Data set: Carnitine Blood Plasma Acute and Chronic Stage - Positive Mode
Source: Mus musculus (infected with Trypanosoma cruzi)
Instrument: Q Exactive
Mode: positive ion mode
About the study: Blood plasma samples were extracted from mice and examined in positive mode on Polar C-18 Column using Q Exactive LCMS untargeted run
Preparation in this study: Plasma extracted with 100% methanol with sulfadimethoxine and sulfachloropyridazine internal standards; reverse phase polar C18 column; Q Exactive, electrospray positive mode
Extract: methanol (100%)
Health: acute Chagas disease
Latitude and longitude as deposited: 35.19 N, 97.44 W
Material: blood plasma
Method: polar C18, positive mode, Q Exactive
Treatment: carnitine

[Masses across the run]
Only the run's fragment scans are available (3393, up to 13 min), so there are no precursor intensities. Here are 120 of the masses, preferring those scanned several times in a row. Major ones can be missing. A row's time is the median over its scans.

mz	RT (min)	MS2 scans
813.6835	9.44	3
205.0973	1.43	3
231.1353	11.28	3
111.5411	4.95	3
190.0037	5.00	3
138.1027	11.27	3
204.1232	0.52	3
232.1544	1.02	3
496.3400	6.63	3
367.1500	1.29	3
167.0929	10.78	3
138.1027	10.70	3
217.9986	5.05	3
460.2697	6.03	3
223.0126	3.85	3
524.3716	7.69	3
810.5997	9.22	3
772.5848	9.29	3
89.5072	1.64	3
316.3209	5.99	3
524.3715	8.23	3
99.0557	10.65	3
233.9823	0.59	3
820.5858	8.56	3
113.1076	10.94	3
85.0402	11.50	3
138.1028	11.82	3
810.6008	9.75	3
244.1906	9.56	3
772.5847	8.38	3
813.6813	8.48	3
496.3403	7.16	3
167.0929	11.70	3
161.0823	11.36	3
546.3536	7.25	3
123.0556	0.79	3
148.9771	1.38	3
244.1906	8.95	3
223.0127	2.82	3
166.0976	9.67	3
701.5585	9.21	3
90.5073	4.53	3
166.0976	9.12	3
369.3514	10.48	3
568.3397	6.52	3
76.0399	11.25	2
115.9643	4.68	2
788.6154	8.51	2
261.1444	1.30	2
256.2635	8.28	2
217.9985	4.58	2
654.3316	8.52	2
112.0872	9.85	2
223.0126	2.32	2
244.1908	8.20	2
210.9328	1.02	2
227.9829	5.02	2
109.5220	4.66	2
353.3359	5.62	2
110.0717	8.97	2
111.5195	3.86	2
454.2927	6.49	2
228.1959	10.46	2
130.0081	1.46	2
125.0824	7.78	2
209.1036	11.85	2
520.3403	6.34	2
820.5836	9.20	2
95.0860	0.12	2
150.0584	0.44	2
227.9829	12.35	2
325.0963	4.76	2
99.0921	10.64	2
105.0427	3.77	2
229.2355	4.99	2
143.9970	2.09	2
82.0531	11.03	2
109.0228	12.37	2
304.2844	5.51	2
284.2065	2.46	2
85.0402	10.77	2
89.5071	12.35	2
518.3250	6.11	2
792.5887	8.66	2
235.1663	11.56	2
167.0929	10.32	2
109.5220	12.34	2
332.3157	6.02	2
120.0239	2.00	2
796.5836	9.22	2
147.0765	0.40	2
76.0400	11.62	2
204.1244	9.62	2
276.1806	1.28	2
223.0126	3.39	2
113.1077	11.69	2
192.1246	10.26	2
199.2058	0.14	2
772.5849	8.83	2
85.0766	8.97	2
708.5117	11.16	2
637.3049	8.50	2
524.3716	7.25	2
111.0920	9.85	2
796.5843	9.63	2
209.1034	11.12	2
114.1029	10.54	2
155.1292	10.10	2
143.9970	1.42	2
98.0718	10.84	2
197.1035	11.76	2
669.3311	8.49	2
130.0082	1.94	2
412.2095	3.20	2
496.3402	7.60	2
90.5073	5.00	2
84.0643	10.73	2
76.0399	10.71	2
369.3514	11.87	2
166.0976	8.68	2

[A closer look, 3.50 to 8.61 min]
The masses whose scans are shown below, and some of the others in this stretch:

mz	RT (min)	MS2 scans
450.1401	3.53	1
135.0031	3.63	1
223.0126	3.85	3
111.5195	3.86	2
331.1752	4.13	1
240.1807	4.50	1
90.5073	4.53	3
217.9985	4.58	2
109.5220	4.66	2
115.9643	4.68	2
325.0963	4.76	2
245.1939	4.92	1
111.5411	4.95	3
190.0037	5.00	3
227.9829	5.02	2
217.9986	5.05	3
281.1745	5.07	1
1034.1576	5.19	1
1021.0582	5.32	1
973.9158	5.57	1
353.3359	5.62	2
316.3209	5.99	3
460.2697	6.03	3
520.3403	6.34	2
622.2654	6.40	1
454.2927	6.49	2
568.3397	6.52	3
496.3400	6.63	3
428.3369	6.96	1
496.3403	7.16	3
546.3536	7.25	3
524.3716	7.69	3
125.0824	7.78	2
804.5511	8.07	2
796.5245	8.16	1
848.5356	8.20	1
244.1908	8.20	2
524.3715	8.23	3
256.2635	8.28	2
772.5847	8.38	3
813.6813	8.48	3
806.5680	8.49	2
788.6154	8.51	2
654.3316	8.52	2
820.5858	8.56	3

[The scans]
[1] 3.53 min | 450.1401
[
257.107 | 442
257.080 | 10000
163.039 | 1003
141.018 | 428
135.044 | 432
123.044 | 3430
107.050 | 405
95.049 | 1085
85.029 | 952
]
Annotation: Ion C21H24NO10+, likely [M+NH4]+ of C21H20O10; structure open.

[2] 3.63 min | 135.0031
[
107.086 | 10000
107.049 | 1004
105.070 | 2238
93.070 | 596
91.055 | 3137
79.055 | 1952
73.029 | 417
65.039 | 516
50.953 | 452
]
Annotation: Formula: undetermined. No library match.

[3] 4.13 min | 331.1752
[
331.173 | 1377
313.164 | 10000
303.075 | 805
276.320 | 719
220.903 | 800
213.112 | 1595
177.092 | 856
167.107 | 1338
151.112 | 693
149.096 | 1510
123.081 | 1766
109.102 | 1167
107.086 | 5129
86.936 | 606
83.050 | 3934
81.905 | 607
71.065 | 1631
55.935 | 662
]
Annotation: The ion is C16H27O7+. Confidence 0.96.
Assigned peaks: 83.050: C5H7O+; 107.086: C8H11+; 109.102: C8H13+; 123.081: C8H11O+; 149.096: C10H13O+; 151.112: C10H15O+; 167.107: C10H15O2+; 177.092: C11H13O2+; 213.112: C11H17O4+; 331.173: C16H27O7+ (precursor)

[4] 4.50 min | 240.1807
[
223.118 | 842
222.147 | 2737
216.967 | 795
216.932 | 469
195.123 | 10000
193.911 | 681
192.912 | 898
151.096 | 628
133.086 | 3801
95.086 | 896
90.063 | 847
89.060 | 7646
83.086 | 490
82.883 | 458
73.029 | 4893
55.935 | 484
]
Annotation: [M+NH4]+ of C10H22O5; best candidate, uncertain: 3,6,9,12-Tetraoxatetradecan-1-ol, CCOCCOCCOCCOCCO. Confidence 0.66. Likely class: Organooxygen compounds.
Assigned peaks: 73.029: C3H5O2+; 83.086: C6H11+; 89.060: C4H9O2+; 95.086: C7H11+; 195.123: C8H19O5+ (C2H7N lost)
Possible structures for C10H22O5 [M+NH4]+ (probability): 66% 3,6,9,12-Tetraoxatetradecan-1-ol, CCOCCOCCOCCOCCO; 34% other

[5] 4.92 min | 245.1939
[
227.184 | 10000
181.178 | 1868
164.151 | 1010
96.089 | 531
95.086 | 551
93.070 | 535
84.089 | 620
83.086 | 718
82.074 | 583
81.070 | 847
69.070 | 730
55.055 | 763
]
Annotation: Best ion formula, uncertain: C13H26NO3+. What was isolated is the M+1 isotope of that ion.

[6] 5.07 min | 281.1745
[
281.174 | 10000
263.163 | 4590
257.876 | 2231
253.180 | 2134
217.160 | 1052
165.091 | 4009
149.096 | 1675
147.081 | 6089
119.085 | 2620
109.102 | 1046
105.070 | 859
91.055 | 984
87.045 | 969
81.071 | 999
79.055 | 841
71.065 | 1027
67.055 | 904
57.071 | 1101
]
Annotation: Losses from the precursor: CO to 253.180, CH2O2 + H2O to 217.160. Fragments with one fitting formula: 119.085 C9H11+, 109.102 C8H13+, 105.070 C8H9+, 91.055 C7H7+, 87.045 C4H7O2+, 81.071 C6H9+, 79.055 C6H7+, 67.055 C5H7+, 57.071 C4H9+. Possible markers: 91.055 (benzyl or tropylium). Formula: undetermined. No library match.

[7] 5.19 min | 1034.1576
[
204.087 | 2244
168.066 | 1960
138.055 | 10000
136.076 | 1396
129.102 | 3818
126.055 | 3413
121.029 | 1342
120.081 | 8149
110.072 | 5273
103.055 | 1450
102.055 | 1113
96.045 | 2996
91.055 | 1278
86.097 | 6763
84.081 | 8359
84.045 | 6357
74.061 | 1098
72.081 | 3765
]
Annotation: Fragments with one fitting formula: 120.081 C8H10N+, 110.072 C5H8N3+, 103.055 C8H7+, 102.055 C4H8NO2+, 96.045 C5H6NO+, 91.055 C7H7+, 86.097 C5H12N+, 84.081 C5H10N+, 84.045 C4H6NO+, 74.061 C3H8NO+, 72.081 C4H10N+. Possible markers: 120.081 (phenylalanine immonium), 110.072 (histidine immonium), 86.097 (leucine or isoleucine immonium). Formula: undetermined. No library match.

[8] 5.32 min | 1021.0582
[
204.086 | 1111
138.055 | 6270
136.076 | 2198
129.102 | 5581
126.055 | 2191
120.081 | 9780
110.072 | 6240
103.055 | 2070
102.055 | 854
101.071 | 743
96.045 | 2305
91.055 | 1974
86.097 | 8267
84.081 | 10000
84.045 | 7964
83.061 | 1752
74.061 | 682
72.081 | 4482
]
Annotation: Fragments with one fitting formula: 120.081 C8H10N+, 110.072 C5H8N3+, 103.055 C8H7+, 102.055 C4H8NO2+, 101.071 C4H9N2O+, 96.045 C5H6NO+, 91.055 C7H7+, 86.097 C5H12N+, 84.081 C5H10N+, 84.045 C4H6NO+, 83.061 C4H7N2+, 74.061 C3H8NO+, 72.081 C4H10N+. Possible markers: 120.081 (phenylalanine immonium), 110.072 (histidine immonium), 91.055 (benzyl or tropylium). Formula: undetermined. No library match.

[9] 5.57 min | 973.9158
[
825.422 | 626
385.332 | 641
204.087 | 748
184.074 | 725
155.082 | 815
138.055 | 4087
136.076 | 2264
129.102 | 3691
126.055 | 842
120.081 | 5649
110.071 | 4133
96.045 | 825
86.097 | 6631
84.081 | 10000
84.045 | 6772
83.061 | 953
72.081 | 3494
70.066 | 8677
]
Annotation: Fragments with one fitting formula: 155.082 C7H11N2O2+, 126.055 C6H8NO2+, 120.081 C8H10N+, 110.071 C5H8N3+, 96.045 C5H6NO+, 86.097 C5H12N+, 84.081 C5H10N+, 84.045 C4H6NO+, 83.061 C4H7N2+, 72.081 C4H10N+, 70.066 C4H8N+. Possible markers: 120.081 (phenylalanine immonium), 110.071 (histidine immonium), 84.081 (lysine or pipecolate immonium). Formula: undetermined. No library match.

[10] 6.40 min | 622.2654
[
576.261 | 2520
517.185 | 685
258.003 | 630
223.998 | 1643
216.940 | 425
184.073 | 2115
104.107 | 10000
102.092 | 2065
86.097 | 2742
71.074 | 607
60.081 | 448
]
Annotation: Losses from the precursor: CH2O2 to 576.261. Fragments with one fitting formula: 104.107 C5H14NO+, 102.092 C5H12NO+, 86.097 C5H12N+. Possible markers: 104.107 (choline). Formula: undetermined. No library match.

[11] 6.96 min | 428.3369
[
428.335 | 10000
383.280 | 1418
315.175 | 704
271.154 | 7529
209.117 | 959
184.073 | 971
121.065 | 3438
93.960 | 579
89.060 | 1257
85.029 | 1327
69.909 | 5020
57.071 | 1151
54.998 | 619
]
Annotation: Losses from the precursor: C2H7N to 383.280. Fragments with one fitting formula: 121.065 C8H9O+, 89.060 C4H9O2+, 85.029 C4H5O2+, 57.071 C4H9+. Possible markers: 89.060 (polyethylene glycol unit). Formula: undetermined. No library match.

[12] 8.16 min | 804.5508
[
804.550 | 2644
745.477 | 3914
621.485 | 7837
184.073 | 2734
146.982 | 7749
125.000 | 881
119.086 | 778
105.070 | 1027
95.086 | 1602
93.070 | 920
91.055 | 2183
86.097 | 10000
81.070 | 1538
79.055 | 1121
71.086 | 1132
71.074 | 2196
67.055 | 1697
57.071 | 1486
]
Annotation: Tentatively the lipid PC 36:4 (C44H80NO8P, [M+Na]+). Confidence 0.58.
Assigned peaks: 57.071: C4H9+; 67.055: C5H7+; 71.086: C5H11+; 79.055: C6H7+; 81.070: C6H9+; 86.097: C5H12N+; 91.055: C7H7+; 93.070: C7H9+; 95.086: C7H11+; 105.070: C8H9+; 119.086: C9H11+; 146.982: C2H5NaO4P+; 745.477: C41H71NaO8P+ (C3H9N lost); 804.550: C44H80NNaO8P+ (precursor)

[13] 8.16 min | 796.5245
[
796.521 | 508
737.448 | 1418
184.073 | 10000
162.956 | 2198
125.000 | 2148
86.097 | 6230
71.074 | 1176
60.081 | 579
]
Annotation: Probably PC 34:2, C42H80NO8P, as [M+K]+. This ion alone may not settle the call. Confidence 0.83.
Assigned peaks: 60.081: C3H10N+; 86.097: C5H12N+; 162.956: C2H5KO4P+; 796.521: C42H80KNO8P+ (precursor)

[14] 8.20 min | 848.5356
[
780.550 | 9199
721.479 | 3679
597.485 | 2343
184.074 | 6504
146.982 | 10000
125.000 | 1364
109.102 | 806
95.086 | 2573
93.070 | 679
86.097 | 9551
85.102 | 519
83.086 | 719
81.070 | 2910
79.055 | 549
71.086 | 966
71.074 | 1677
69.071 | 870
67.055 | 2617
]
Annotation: Fragments with one fitting formula: 109.102 C8H13+, 95.086 C7H11+, 93.070 C7H9+, 86.097 C5H12N+, 85.102 C6H13+, 83.086 C6H11+, 81.070 C6H9+, 79.055 C6H7+, 71.086 C5H11+, 69.071 C5H9+, 67.055 C5H7+. Formula: undetermined. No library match.

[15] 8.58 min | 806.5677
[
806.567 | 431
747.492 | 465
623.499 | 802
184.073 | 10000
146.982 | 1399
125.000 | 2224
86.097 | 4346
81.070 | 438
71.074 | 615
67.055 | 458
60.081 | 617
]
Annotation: Probably PC 38:6, C46H80NO8P, as [M+H]+. Confidence 0.81.
Assigned peaks: 60.081: C3H10N+; 67.055: C5H7+; 81.070: C6H9+; 86.097: C5H12N+; 125.000: C2H6O4P+; 184.073: C5H15NO4P+; 806.567: C46H81NO8P+ (precursor)

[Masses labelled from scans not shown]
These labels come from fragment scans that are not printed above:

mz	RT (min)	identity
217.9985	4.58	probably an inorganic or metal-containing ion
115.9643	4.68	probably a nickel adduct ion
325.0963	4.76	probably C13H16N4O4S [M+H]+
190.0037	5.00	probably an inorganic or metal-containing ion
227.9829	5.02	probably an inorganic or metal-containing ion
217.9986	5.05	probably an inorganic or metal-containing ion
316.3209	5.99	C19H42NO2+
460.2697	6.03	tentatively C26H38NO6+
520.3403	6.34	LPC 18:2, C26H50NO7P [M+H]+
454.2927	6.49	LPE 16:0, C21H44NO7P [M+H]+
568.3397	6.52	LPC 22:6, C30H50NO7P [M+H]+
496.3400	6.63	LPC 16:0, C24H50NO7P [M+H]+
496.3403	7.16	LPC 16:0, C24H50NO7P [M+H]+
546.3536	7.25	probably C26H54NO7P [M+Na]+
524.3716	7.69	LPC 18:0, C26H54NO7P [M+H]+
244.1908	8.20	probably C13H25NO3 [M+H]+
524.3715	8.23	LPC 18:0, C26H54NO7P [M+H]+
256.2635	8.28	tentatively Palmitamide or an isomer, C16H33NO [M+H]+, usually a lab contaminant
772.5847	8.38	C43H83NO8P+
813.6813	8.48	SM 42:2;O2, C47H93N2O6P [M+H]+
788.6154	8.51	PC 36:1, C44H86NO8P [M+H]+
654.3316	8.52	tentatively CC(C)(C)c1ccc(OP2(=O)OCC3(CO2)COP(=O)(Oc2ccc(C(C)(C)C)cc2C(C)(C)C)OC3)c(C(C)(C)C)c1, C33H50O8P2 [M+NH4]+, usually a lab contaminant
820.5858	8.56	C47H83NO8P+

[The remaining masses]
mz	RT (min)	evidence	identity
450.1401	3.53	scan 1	probably C21H20O10 [M+NH4]+
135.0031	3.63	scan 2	unknown
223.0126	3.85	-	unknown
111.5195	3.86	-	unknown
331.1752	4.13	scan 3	C16H27O7+
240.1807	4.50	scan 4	tentatively 3,6,9,12-Tetraoxatetradecan-1-ol, C10H22O5 [M+NH4]+, usually a lab contaminant
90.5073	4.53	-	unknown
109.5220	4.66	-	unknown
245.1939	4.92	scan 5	perhaps an isotope peak of C13H26NO3+
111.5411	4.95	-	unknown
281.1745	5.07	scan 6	unknown
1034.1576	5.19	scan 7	unknown
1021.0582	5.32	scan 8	unknown
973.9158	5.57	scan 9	unknown
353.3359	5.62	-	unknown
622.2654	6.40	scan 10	unknown
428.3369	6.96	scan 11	unknown
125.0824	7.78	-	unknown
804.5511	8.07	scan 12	tentatively PC 36:4, C44H80NO8P [M+Na]+
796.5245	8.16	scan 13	likely PC 34:2, C42H80NO8P [M+K]+
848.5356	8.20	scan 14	unknown
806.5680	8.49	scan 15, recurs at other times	likely PC 38:6, C46H80NO8P [M+H]+ (perhaps background, or a peak's tail)